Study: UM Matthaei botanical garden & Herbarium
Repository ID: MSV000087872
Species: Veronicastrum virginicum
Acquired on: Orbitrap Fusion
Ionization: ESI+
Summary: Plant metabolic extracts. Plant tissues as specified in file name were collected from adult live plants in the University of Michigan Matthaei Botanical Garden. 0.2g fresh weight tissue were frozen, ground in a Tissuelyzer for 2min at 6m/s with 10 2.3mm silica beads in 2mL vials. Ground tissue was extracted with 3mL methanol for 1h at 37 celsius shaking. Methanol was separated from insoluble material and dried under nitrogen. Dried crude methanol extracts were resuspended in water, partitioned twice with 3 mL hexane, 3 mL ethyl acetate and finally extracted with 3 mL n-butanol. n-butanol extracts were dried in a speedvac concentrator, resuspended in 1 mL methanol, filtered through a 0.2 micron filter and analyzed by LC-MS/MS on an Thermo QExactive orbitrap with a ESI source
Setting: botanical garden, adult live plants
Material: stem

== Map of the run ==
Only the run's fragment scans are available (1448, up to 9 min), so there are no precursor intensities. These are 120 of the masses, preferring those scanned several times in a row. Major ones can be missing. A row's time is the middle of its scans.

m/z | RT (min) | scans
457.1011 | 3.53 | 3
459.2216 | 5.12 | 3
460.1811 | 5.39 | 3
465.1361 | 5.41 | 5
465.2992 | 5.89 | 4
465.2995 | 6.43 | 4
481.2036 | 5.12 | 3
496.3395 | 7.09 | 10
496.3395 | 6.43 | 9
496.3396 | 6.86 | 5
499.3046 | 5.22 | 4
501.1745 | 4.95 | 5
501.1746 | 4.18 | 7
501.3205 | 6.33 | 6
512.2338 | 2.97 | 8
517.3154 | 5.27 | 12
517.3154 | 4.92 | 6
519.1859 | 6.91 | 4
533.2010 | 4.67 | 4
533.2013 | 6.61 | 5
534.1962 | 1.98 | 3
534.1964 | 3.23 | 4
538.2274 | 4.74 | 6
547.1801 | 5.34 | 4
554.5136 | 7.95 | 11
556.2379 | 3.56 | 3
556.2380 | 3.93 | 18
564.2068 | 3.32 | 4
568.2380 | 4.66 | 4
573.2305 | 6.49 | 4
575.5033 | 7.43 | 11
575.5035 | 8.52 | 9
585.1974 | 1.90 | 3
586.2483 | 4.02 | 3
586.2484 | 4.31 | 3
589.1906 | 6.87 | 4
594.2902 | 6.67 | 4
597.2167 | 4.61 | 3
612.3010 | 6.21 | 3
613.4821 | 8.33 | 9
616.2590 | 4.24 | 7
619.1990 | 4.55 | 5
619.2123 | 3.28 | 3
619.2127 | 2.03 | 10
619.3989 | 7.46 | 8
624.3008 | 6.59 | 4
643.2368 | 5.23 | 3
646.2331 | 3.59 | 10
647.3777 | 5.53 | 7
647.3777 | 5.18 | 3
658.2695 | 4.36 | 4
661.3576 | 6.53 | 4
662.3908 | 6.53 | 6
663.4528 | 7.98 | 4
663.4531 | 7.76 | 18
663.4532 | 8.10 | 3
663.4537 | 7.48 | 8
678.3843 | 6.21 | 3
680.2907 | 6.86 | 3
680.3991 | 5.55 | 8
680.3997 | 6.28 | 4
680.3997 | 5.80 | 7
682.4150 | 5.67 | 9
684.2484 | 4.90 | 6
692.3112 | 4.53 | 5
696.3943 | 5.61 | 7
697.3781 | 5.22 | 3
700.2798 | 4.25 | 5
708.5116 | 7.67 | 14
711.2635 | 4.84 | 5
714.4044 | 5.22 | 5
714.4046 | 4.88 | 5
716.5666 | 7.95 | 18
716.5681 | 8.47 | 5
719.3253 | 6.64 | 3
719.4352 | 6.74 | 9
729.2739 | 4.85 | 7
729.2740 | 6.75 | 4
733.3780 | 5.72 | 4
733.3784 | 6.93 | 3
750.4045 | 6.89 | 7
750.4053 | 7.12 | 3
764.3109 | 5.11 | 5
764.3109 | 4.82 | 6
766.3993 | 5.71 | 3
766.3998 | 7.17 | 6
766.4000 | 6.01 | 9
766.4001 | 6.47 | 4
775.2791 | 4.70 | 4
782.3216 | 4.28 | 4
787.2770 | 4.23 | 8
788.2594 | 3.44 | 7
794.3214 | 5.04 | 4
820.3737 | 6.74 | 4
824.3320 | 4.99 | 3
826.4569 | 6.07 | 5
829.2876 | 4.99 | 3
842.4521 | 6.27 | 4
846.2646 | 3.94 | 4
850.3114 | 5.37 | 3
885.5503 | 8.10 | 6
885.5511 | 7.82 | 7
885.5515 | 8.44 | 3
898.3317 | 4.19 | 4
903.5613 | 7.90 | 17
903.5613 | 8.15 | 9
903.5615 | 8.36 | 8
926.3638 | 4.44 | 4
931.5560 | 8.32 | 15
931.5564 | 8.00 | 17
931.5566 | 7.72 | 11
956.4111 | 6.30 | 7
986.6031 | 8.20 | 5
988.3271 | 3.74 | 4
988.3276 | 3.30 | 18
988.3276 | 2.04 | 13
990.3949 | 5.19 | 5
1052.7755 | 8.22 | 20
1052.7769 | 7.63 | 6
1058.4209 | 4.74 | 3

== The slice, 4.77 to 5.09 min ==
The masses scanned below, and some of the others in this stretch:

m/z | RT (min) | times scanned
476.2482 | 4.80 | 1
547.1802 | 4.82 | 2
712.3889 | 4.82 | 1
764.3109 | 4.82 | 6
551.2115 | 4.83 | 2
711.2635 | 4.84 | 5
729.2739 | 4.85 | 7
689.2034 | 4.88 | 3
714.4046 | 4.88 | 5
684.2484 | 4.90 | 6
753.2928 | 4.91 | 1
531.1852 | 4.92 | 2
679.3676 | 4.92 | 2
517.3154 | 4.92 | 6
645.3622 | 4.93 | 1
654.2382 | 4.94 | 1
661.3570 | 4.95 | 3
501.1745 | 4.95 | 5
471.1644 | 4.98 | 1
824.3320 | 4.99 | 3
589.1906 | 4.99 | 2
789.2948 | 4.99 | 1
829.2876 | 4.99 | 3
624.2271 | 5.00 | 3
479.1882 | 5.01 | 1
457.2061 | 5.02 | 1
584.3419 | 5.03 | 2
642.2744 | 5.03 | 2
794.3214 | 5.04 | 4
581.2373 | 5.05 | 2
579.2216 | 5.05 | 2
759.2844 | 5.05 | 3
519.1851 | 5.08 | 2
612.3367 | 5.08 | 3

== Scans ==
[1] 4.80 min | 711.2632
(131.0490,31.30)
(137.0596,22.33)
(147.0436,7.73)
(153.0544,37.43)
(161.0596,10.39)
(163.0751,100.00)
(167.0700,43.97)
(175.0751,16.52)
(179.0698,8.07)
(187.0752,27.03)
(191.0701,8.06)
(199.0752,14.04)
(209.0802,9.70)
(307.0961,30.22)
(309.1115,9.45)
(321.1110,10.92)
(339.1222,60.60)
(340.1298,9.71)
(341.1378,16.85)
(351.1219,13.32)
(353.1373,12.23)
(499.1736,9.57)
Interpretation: Ion formula C37H43O14+; adduct and structure open. Estimated probability 0.95.
Annotated peaks:
- 131.0490: C9H7O+
- 137.0596: C8H9O2+
- 147.0436: C9H7O2+
- 153.0544: C8H9O3+
- 161.0596: C10H9O2+
- 163.0751: C10H11O2+
- 167.0700: C9H11O3+
- 175.0751: C11H11O2+
- 179.0698: C10H11O3+
- 187.0752: C12H11O2+
- 191.0701: C11H11O3+
- 199.0752: C13H11O2+
- 209.0802: C11H13O4+
- 307.0961: C19H15O4+
- 309.1115: C19H17O4+
- 321.1110: C20H17O4+
- 339.1222: C20H19O5+
- 341.1378: C20H21O5+
- 351.1219: C21H19O5+
- 353.1373: C21H21O5+
- 499.1736: C30H27O7+

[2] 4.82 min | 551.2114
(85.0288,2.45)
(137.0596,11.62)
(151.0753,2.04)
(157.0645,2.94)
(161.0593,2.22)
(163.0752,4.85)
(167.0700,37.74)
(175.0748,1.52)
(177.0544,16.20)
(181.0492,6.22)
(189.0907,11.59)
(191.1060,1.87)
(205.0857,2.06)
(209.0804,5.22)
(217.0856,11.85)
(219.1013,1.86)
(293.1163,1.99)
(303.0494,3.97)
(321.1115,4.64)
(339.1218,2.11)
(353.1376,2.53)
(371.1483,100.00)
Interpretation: Ion formula C27H35O12+; adduct and structure open. Estimated probability 0.99.
Annotated peaks:
- 137.0596: C8H9O2+
- 163.0752: C10H11O2+
- 167.0700: C9H11O3+
- 177.0544: C10H9O3+
- 181.0492: C9H9O4+
- 189.0907: C12H13O2+
- 209.0804: C11H13O4+
- 217.0856: C13H13O3+
- 371.1483: C21H23O6+ loss of C6H12O6

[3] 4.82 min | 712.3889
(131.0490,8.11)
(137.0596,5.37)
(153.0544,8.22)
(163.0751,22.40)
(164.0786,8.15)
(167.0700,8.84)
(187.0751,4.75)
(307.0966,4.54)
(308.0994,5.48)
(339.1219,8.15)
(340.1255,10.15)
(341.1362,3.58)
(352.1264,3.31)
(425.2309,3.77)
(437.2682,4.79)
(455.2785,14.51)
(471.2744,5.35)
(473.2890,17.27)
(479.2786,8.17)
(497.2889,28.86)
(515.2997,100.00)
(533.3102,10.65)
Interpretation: Tentative composition C36H58NO13+. Estimated probability 0.60.
Annotated peaks:
- 131.0490: C9H7O+
- 137.0596: C8H9O2+
- 153.0544: C8H9O3+
- 163.0751: C10H11O2+
- 167.0700: C9H11O3+
- 187.0751: C12H11O2+
- 307.0966: C19H15O4+
- 308.0994: C11H18NO9+
- 339.1219: C20H19O5+
- 340.1255: C12H22NO10+
- 455.2785: C28H39O5+
- 471.2744: C28H39O6+
- 473.2890: C28H41O6+
- 515.2997: C30H43O7+ loss of C6H15NO6
- 533.3102: C30H45O8+ loss of C6H13NO5

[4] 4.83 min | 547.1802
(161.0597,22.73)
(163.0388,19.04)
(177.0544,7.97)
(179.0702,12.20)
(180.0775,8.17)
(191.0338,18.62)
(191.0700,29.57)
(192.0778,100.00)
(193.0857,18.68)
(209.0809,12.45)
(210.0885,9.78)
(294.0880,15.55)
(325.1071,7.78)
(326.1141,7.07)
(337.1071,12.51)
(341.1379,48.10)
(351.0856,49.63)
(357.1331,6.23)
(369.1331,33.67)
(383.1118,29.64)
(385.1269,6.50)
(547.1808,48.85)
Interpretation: Ion formula C27H31O12+; adduct and structure open. Estimated probability 0.93.
Annotated peaks:
- 161.0597: C10H9O2+
- 163.0388: C9H7O3+
- 177.0544: C10H9O3+
- 179.0702: C10H11O3+
- 191.0338: C10H7O4+
- 191.0700: C11H11O3+
- 192.0778: C11H12O3+•
- 193.0857: C11H13O3+
- 209.0809: C11H13O4+
- 294.0880: C18H14O4+•
- 325.1071: C19H17O5+
- 337.1071: C20H17O5+
- 341.1379: C20H21O5+
- 351.0856: C20H15O6+ loss of C7H16O6
- 357.1331: C20H21O6+ loss of C7H10O6
- 369.1331: C21H21O6+ loss of C6H10O6
- 383.1118: C21H19O7+ loss of C6H12O5
- 385.1269: C21H21O7+ loss of C6H10O5
- 547.1808: precursor

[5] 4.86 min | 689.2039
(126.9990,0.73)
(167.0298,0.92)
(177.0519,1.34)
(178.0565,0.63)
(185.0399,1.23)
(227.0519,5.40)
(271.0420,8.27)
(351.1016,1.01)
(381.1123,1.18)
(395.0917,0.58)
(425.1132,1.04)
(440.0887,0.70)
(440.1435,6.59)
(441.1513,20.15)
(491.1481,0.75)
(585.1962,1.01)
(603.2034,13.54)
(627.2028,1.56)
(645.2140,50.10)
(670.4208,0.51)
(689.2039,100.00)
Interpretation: C31H38NaO16+; most likely C31H38O16 as [M+Na]+. No structure assigned. Estimated probability 0.98. Class: Lignan glycosides.
Annotated peaks:
- 227.0519: C8H12NaO6+
- 271.0420: C9H12NaO8+
- 440.1435: C22H25NaO8+•
- 441.1513: C22H26NaO8+
- 603.2034: C28H36NaO13+ loss of C3H2O3
- 645.2140: C30H38NaO14+ loss of CO2
- 689.2039: precursor

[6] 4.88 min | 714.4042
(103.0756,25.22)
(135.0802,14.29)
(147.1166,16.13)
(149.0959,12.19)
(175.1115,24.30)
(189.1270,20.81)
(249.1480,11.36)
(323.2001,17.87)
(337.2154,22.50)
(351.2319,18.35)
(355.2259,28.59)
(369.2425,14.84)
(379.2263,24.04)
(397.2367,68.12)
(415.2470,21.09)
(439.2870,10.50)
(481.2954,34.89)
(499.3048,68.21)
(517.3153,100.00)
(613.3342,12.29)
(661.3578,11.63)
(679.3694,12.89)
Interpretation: C36H60NO13+; most likely C36H56O13 as [M+NH4]+. No structure assigned. Estimated probability 0.99. Class: Steroids and steroid derivatives.
Annotated peaks:
- 103.0756: C5H11O2+
- 135.0802: C9H11O+
- 147.1166: C11H15+
- 149.0959: C10H13O+
- 175.1115: C12H15O+
- 189.1270: C13H17O+
- 249.1480: C15H21O3+
- 323.2001: C22H27O2+
- 337.2154: C23H29O2+
- 351.2319: C24H31O2+
- 355.2259: C23H31O3+
- 369.2425: C24H33O3+
- 379.2263: C25H31O3+
- 415.2470: C25H35O5+
- 517.3153: C30H45O7+ loss of C6H15NO6
- 661.3578: C36H53O11+ loss of 2 H2O + NH3
- 679.3694: C36H55O12+ loss of H2O + NH3

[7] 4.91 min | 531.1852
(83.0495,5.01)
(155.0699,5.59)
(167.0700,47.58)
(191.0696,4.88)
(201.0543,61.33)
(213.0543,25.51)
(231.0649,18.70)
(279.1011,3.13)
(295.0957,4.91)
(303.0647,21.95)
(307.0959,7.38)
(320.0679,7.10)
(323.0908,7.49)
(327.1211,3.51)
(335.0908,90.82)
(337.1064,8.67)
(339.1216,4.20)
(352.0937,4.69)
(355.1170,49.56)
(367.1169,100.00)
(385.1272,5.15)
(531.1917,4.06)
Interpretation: Tentative composition C27H31O11+. Estimated probability 0.79.
Annotated peaks:
- 83.0495: C5H7O+
- 155.0699: C8H11O3+
- 167.0700: C9H11O3+
- 191.0696: C11H11O3+
- 201.0543: C12H9O3+
- 213.0543: C13H9O3+
- 231.0649: C13H11O4+
- 295.0957: C18H15O4+
- 307.0959: C19H15O4+
- 323.0908: C19H15O5+
- 335.0908: C20H15O5+ loss of C7H16O6
- 337.1064: C20H17O5+ loss of C7H14O6
- 339.1216: C20H19O5+ loss of C7H12O6
- 355.1170: C20H19O6+ loss of C7H12O5
- 367.1169: C21H19O6+ loss of C6H12O5
- 385.1272: C21H21O7+ loss of C6H10O4
- 531.1917: precursor

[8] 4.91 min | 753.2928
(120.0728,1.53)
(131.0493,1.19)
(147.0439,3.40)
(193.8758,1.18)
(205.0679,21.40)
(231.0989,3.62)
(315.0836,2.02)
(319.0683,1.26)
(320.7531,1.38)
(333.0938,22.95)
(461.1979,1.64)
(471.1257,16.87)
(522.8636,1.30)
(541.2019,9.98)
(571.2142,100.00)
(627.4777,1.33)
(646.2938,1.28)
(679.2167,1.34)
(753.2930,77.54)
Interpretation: Tentative composition C36H49O17+. This ion alone may not settle the call.

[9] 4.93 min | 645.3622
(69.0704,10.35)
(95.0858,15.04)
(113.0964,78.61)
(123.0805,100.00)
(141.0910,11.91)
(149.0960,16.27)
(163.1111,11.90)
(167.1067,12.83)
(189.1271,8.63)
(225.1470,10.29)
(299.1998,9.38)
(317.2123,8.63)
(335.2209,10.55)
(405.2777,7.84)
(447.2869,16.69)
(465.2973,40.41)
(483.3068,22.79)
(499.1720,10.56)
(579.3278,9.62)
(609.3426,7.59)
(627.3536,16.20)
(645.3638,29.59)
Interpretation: Tentative composition C36H53O10+. Estimated probability 0.83. Class: Steroids and steroid derivatives.
Annotated peaks:
- 69.0704: C5H9+
- 95.0858: C7H11+
- 113.0964: C7H13O+
- 123.0805: C8H11O+
- 141.0910: C8H13O2+
- 149.0960: C10H13O+
- 163.1111: C11H15O+
- 167.1067: C10H15O2+
- 189.1271: C13H17O+
- 299.1998: C20H27O2+
- 317.2123: C20H29O3+
- 335.2209: C20H31O4+
- 405.2777: C28H37O2+
- 609.3426: C36H49O8+ loss of 2 H2O
- 627.3536: C36H51O9+ loss of H2O
- 645.3638: precursor

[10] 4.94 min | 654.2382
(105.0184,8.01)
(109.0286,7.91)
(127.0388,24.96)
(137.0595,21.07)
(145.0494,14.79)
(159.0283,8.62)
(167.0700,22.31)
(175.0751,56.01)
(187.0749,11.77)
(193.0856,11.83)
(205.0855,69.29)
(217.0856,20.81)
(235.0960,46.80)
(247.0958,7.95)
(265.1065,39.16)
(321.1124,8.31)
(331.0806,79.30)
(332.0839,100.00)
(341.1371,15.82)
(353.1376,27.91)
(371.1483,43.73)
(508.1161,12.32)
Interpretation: Ion formula C30H40NO15+; adduct and structure open. Estimated probability 1.00. Class: Lignan glycosides.
Annotated peaks:
- 105.0184: C3H5O4+
- 109.0286: C6H5O2+
- 127.0388: C6H7O3+
- 137.0595: C8H9O2+
- 145.0494: C6H9O4+
- 159.0283: C6H7O5+
- 167.0700: C9H11O3+
- 175.0751: C11H11O2+
- 187.0749: C12H11O2+
- 193.0856: C11H13O3+
- 205.0855: C12H13O3+
- 217.0856: C13H13O3+
- 235.0960: C13H15O4+
- 247.0958: C14H15O4+
- 265.1065: C14H17O5+
- 321.1124: C20H17O4+
- 331.0806: C17H15O7+
- 332.0839: C9H18NO12+
- 341.1371: C20H21O5+
- 353.1376: C21H21O5+
- 371.1483: C21H23O6+

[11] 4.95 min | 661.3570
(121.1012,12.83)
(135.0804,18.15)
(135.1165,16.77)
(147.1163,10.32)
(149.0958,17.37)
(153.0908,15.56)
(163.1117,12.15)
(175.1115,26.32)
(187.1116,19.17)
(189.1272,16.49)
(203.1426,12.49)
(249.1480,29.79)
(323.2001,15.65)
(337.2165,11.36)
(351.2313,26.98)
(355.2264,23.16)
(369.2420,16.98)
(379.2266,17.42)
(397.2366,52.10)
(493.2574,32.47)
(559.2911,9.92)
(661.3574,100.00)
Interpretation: Elutes with scan 6, and together they fit one molecule, C36H56O13, as [M+NH4]+ there and [M+H-2H2O]+ here. That would make the ion C36H53O11+.
Annotated peaks:
- 121.1012: C9H13+
- 135.0804: C9H11O+
- 135.1165: C10H15+
- 147.1163: C11H15+
- 149.0958: C10H13O+
- 153.0908: C9H13O2+
- 163.1117: C11H15O+
- 175.1115: C12H15O+
- 187.1116: C13H15O+
- 189.1272: C13H17O+
- 203.1426: C14H19O+
- 249.1480: C15H21O3+
- 323.2001: C22H27O2+
- 337.2165: C23H29O2+
- 351.2313: C24H31O2+
- 355.2264: C23H31O3+
- 369.2420: C24H33O3+
- 379.2266: C25H31O3+
- 397.2366: C25H33O4+
- 559.2911: C31H43O9+ loss of C5H10O2
- 661.3574: precursor

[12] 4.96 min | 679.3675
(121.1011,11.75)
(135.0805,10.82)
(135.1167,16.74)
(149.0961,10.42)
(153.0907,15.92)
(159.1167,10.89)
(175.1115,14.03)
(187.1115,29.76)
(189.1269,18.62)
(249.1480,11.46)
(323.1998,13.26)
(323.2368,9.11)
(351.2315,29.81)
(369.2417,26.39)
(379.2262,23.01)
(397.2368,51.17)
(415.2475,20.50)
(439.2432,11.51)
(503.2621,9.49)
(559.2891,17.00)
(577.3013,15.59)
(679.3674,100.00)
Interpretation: Appears at about the same time as scan 6, and together they fit one molecule, C36H56O13, as [M+NH4]+ there and [M+H-H2O]+ here. The ion is then C36H55O12+.
Annotated peaks:
- 121.1011: C9H13+
- 135.0805: C9H11O+
- 135.1167: C10H15+
- 149.0961: C10H13O+
- 153.0907: C9H13O2+
- 159.1167: C12H15+
- 175.1115: C12H15O+
- 187.1115: C13H15O+
- 189.1269: C13H17O+
- 249.1480: C15H21O3+
- 323.1998: C22H27O2+
- 323.2368: C23H31O+
- 351.2315: C24H31O2+
- 369.2417: C24H33O3+
- 379.2262: C25H31O3+
- 397.2368: C25H33O4+
- 415.2475: C25H35O5+
- 503.2621: C28H39O8+ loss of C8H16O4
- 559.2891: C31H43O9+ loss of C5H12O3
- 577.3013: C31H45O10+ loss of C5H10O2
- 679.3674: precursor

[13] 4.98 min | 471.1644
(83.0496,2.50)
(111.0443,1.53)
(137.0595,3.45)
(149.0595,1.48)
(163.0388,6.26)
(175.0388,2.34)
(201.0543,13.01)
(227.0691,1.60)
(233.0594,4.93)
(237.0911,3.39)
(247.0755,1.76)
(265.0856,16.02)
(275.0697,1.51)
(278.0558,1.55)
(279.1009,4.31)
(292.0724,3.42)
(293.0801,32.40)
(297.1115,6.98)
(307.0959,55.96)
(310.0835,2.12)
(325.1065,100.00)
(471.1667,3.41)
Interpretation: Tentative composition C25H27O9+. Estimated probability 0.82.
Annotated peaks:
- 163.0388: C9H7O3+
- 201.0543: C12H9O3+
- 233.0594: C16H9O2+
- 265.0856: C17H13O3+
- 279.1009: C18H15O3+ loss of C7H12O6
- 293.0801: C18H13O4+ loss of C7H14O5
- 297.1115: C18H17O4+ loss of C7H10O5
- 307.0959: C19H15O4+ loss of C6H12O5
- 325.1065: C19H17O5+ loss of C6H10O4
- 471.1667: precursor

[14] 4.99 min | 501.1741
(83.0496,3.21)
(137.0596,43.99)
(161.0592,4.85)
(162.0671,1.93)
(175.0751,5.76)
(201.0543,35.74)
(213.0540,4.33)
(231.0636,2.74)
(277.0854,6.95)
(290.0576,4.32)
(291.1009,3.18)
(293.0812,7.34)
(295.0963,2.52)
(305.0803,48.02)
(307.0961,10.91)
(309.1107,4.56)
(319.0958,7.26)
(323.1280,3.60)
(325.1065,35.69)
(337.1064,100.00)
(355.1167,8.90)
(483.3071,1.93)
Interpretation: Ion formula C26H29O10+; adduct and structure open. Estimated probability 0.99. Class: 2-arylbenzofuran flavonoids.
Annotated peaks:
- 137.0596: C8H9O2+
- 161.0592: C10H9O2+
- 175.0751: C11H11O2+
- 201.0543: C12H9O3+
- 213.0540: C13H9O3+
- 277.0854: C18H13O3+
- 293.0812: C18H13O4+
- 305.0803: C19H13O4+ loss of C7H16O6
- 307.0961: C19H15O4+ loss of C7H14O6
- 319.0958: C20H15O4+ loss of C6H14O6
- 325.1065: C19H17O5+ loss of C7H12O5
- 337.1064: C20H17O5+ loss of C6H12O5
- 355.1167: C20H19O6+ loss of C6H10O4

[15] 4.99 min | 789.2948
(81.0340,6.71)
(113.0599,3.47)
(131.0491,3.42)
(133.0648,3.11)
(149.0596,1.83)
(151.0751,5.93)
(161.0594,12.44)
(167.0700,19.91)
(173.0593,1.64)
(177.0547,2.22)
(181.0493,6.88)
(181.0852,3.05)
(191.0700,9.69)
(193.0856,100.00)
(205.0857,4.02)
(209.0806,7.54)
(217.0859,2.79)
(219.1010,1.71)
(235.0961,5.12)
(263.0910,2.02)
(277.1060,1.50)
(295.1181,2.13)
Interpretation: Tentative composition C39H49O17+. Estimated probability 0.85. Class: Lignan glycosides. A better scan would help confirm this.
Annotated peaks:
- 81.0340: C5H5O+
- 151.0751: C9H11O2+
- 161.0594: C10H9O2+
- 167.0700: C9H11O3+
- 181.0493: C9H9O4+
- 191.0700: C11H11O3+
- 193.0856: C11H13O3+
- 205.0857: C12H13O3+
- 209.0806: C11H13O4+
- 235.0961: C13H15O4+

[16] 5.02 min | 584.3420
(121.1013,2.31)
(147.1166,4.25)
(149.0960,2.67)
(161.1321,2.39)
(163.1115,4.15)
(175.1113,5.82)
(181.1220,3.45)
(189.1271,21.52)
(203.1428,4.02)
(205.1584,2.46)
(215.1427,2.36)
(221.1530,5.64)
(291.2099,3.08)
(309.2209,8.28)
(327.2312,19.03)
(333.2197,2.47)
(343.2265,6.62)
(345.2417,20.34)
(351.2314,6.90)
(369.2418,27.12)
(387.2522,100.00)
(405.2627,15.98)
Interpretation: [M+NH4]+ of C30H46O10; a weak lead is CC(=O)C1C(O)CC2(C)C3CC=C4C(CC(OC5OC(CO)C(O)C(O)C5O)C(O)C4(C)C)C3(C)C(=O)CC12C or something close to it. Estimated probability 0.50. Class: Steroids and steroid derivatives.
Annotated peaks:
- 147.1166: C11H15+
- 163.1115: C11H15O+
- 175.1113: C12H15O+
- 189.1271: C13H17O+
- 203.1428: C14H19O+
- 221.1530: C14H21O2+
- 309.2209: C22H29O+
- 327.2312: C22H31O2+
- 343.2265: C22H31O3+
- 345.2417: C22H33O3+
- 387.2522: C24H35O4+ loss of C6H15NO6
- 405.2627: C24H37O5+ loss of C6H13NO5

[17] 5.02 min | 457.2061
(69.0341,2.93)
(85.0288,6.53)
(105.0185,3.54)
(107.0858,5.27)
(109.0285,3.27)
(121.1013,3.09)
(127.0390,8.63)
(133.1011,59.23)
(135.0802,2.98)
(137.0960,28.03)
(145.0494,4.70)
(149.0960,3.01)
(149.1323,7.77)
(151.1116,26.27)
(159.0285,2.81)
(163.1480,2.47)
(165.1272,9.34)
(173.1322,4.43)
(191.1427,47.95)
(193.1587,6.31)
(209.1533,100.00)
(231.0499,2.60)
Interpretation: Ion formula C22H33O10+; adduct and structure open. Estimated probability 1.00. Class: Fatty Acyls.
Annotated peaks:
- 85.0288: C4H5O2+
- 107.0858: C8H11+
- 127.0390: C6H7O3+
- 133.1011: C10H13+
- 137.0960: C9H13O+
- 145.0494: C6H9O4+
- 149.1323: C11H17+
- 151.1116: C10H15O+
- 165.1272: C11H17O+
- 173.1322: C13H17+
- 191.1427: C13H19O+
- 193.1587: C13H21O+
- 209.1533: C13H21O2+

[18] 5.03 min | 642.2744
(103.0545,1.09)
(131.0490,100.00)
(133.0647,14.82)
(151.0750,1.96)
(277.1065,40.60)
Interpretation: C30H44NO14+; most likely C30H40O14 as [M+NH4]+. No structure assigned. Estimated probability 0.99. Class: Prenol lipids.
Annotated peaks:
- 131.0490: C9H7O+
- 133.0647: C9H9O+
- 277.1065: C15H17O5+

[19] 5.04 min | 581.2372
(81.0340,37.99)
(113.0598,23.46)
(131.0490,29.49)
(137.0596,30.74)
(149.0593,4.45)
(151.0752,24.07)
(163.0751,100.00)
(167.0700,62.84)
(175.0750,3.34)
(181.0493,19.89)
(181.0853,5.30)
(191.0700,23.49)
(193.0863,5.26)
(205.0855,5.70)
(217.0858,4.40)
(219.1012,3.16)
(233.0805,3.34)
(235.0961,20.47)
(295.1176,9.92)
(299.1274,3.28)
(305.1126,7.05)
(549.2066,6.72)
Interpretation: Tentative composition C32H37O10+. Estimated probability 0.51.
Annotated peaks:
- 81.0340: C5H5O+
- 113.0598: C6H9O2+
- 131.0490: C9H7O+
- 137.0596: C8H9O2+
- 149.0593: C9H9O2+
- 151.0752: C9H11O2+
- 163.0751: C10H11O2+
- 167.0700: C9H11O3+
- 181.0493: C9H9O4+
- 181.0853: C10H13O3+
- 191.0700: C11H11O3+
- 193.0863: C11H13O3+
- 205.0855: C12H13O3+
- 217.0858: C13H13O3+
- 235.0961: C13H15O4+
- 295.1176: C15H19O6+

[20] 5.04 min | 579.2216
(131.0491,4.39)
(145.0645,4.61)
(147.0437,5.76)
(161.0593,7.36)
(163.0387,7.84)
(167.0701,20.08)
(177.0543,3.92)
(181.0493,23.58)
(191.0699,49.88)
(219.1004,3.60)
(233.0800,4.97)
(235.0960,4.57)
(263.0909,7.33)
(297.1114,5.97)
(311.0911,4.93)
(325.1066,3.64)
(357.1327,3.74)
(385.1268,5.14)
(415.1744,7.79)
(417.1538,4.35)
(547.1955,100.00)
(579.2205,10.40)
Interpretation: Ion formula C32H35O10+; adduct and structure open. Estimated probability 0.94.
Annotated peaks:
- 131.0491: C9H7O+
- 145.0645: C10H9O+
- 147.0437: C9H7O2+
- 161.0593: C10H9O2+
- 163.0387: C9H7O3+
- 167.0701: C9H11O3+
- 181.0493: C9H9O4+
- 191.0699: C11H11O3+
- 233.0800: C13H13O4+
- 235.0960: C13H15O4+
- 263.0909: C14H15O5+
- 297.1114: C18H17O4+
- 311.0911: C18H15O5+
- 385.1268: C21H21O7+ loss of C11H14O3
- 415.1744: C23H27O7+ loss of C9H8O3
- 417.1538: C22H25O8+ loss of C10H10O2
- 547.1955: C31H31O9+ loss of CH4O
- 579.2205: precursor

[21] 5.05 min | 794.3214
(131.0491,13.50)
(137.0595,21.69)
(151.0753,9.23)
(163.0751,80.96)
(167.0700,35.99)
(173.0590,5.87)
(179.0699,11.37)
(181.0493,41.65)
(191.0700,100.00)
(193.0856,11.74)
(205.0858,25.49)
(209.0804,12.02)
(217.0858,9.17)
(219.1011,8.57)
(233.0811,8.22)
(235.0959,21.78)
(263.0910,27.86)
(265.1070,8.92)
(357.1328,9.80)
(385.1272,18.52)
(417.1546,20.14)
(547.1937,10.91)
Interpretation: C38H52NO17+; most likely C38H48O17 as [M+NH4]+. No structure assigned. Estimated probability 0.98. Class: Lignan glycosides.
Annotated peaks:
- 131.0491: C9H7O+
- 137.0595: C8H9O2+
- 151.0753: C9H11O2+
- 163.0751: C10H11O2+
- 167.0700: C9H11O3+
- 173.0590: C11H9O2+
- 179.0699: C10H11O3+
- 181.0493: C9H9O4+
- 191.0700: C11H11O3+
- 193.0856: C11H13O3+
- 205.0858: C12H13O3+
- 209.0804: C11H13O4+
- 217.0858: C13H13O3+
- 219.1011: C13H15O3+
- 233.0811: C13H13O4+
- 235.0959: C13H15O4+
- 263.0910: C14H15O5+
- 265.1070: C14H17O5+
- 357.1328: C20H21O6+
- 385.1272: C21H21O7+
- 417.1546: C22H25O8+

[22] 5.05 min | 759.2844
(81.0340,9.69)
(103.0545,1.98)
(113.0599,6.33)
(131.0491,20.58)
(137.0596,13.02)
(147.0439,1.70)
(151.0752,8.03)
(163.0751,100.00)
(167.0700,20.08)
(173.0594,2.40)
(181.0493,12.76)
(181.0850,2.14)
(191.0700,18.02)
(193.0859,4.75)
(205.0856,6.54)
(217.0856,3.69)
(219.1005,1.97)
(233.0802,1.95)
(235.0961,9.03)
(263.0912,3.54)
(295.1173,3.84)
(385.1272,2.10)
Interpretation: Appears at about the same time as scan 21, and the two masses fit one molecule, C38H48O17, as [M+NH4]+ there and [M+H-H2O]+ here. So this ion is probably C38H47O16+.
Annotated peaks:
- 81.0340: C5H5O+
- 113.0599: C6H9O2+
- 131.0491: C9H7O+
- 137.0596: C8H9O2+
- 151.0752: C9H11O2+
- 163.0751: C10H11O2+
- 167.0700: C9H11O3+
- 181.0493: C9H9O4+
- 191.0700: C11H11O3+
- 193.0859: C11H13O3+
- 205.0856: C12H13O3+
- 235.0961: C13H15O4+

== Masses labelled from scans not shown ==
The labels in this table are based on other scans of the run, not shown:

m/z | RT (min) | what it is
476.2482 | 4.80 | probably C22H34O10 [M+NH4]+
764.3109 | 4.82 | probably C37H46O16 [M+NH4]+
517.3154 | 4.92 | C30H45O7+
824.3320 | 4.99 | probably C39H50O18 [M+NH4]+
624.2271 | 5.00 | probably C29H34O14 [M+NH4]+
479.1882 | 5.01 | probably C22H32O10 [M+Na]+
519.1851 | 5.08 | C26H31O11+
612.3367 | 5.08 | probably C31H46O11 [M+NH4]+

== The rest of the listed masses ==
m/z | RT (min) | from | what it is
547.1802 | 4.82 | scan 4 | C27H31O12+
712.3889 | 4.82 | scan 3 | tentatively C36H58NO13+
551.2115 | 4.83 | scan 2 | C27H35O12+
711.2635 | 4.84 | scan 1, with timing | probably [M+H-2H2O]+ of the molecule that gives 764.3109 (C37H46O16)
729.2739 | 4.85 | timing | probably [M+H-H2O]+ of the molecule that gives 764.3109 (C37H46O16)
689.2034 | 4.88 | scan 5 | probably C31H38O16 [M+Na]+
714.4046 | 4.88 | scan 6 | probably C36H56O13 [M+NH4]+
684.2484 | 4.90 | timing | probably [M+NH4]+ of the molecule that gives 689.2034 (C31H38O16)
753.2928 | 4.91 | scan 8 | tentatively C36H49O17+
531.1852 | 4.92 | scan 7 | tentatively C27H31O11+
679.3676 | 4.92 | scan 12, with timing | probably [M+H-H2O]+ of the molecule that gives 714.4046 (C36H56O13)
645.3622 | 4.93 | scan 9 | tentatively C36H53O10+
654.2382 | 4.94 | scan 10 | C30H40NO15+
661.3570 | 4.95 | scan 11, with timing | probably [M+H-2H2O]+ of the molecule that gives 714.4046 (C36H56O13)
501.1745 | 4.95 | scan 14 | C26H29O10+
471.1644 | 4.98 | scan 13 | tentatively C25H27O9+
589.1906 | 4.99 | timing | probably [M+H-H2O]+ of the molecule that gives 624.2271 (C29H34O14)
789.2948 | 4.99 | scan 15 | tentatively C39H49O17+
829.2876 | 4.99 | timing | probably [M+Na]+ of the molecule that gives 824.3320 (C39H50O18)
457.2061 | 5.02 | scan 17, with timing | probably [M+H]+ of the molecule that gives 479.1882 (C22H32O10)
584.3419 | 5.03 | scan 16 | tentatively CC(=O)C1C(O)CC2(C)C3CC=C4C(CC(OC5OC(CO)C(O)C(O)C5O)C(O)C4(C)C)C3(C)C(=O)CC12C or an isomer, C30H46O10 [M+NH4]+
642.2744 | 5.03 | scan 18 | probably C30H40O14 [M+NH4]+
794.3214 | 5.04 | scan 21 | probably C38H48O17 [M+NH4]+
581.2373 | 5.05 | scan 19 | tentatively C32H37O10+
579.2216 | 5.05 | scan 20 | C32H35O10+
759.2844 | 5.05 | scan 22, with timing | probably [M+H-H2O]+ of the molecule that gives 794.3214 (C38H48O17)

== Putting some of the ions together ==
- At 4.82 min, 3 masses probably come from one molecule, C37H46O16: 764.3109 [M+NH4]+, 729.2739 [M+H-H2O]+ and 711.2635 [M+H-2H2O]+.
- At 4.88 min, 2 masses probably come from one molecule, C31H38O16: 689.2034 [M+Na]+ and 684.2484 [M+NH4]+.
- At 4.88 min, 3 masses probably come from one molecule, C36H56O13: 714.4046 [M+NH4]+, 679.3676 [M+H-H2O]+ and 661.3570 [M+H-2H2O]+.
- At 4.99 min, 2 masses probably come from one molecule, C39H50O18: 824.3320 [M+NH4]+ and 829.2876 [M+Na]+.
- At 5.00 min, 2 masses probably come from one molecule, C29H34O14: 624.2271 [M+NH4]+ and 589.1906 [M+H-H2O]+.
- At 5.01 min, 2 masses probably come from one molecule, C22H32O10: 479.1882 [M+Na]+ and 457.2061 [M+H]+.
- At 5.04 min, 2 masses probably come from one molecule, C38H48O17: 794.3214 [M+NH4]+ and 759.2844 [M+H-H2O]+.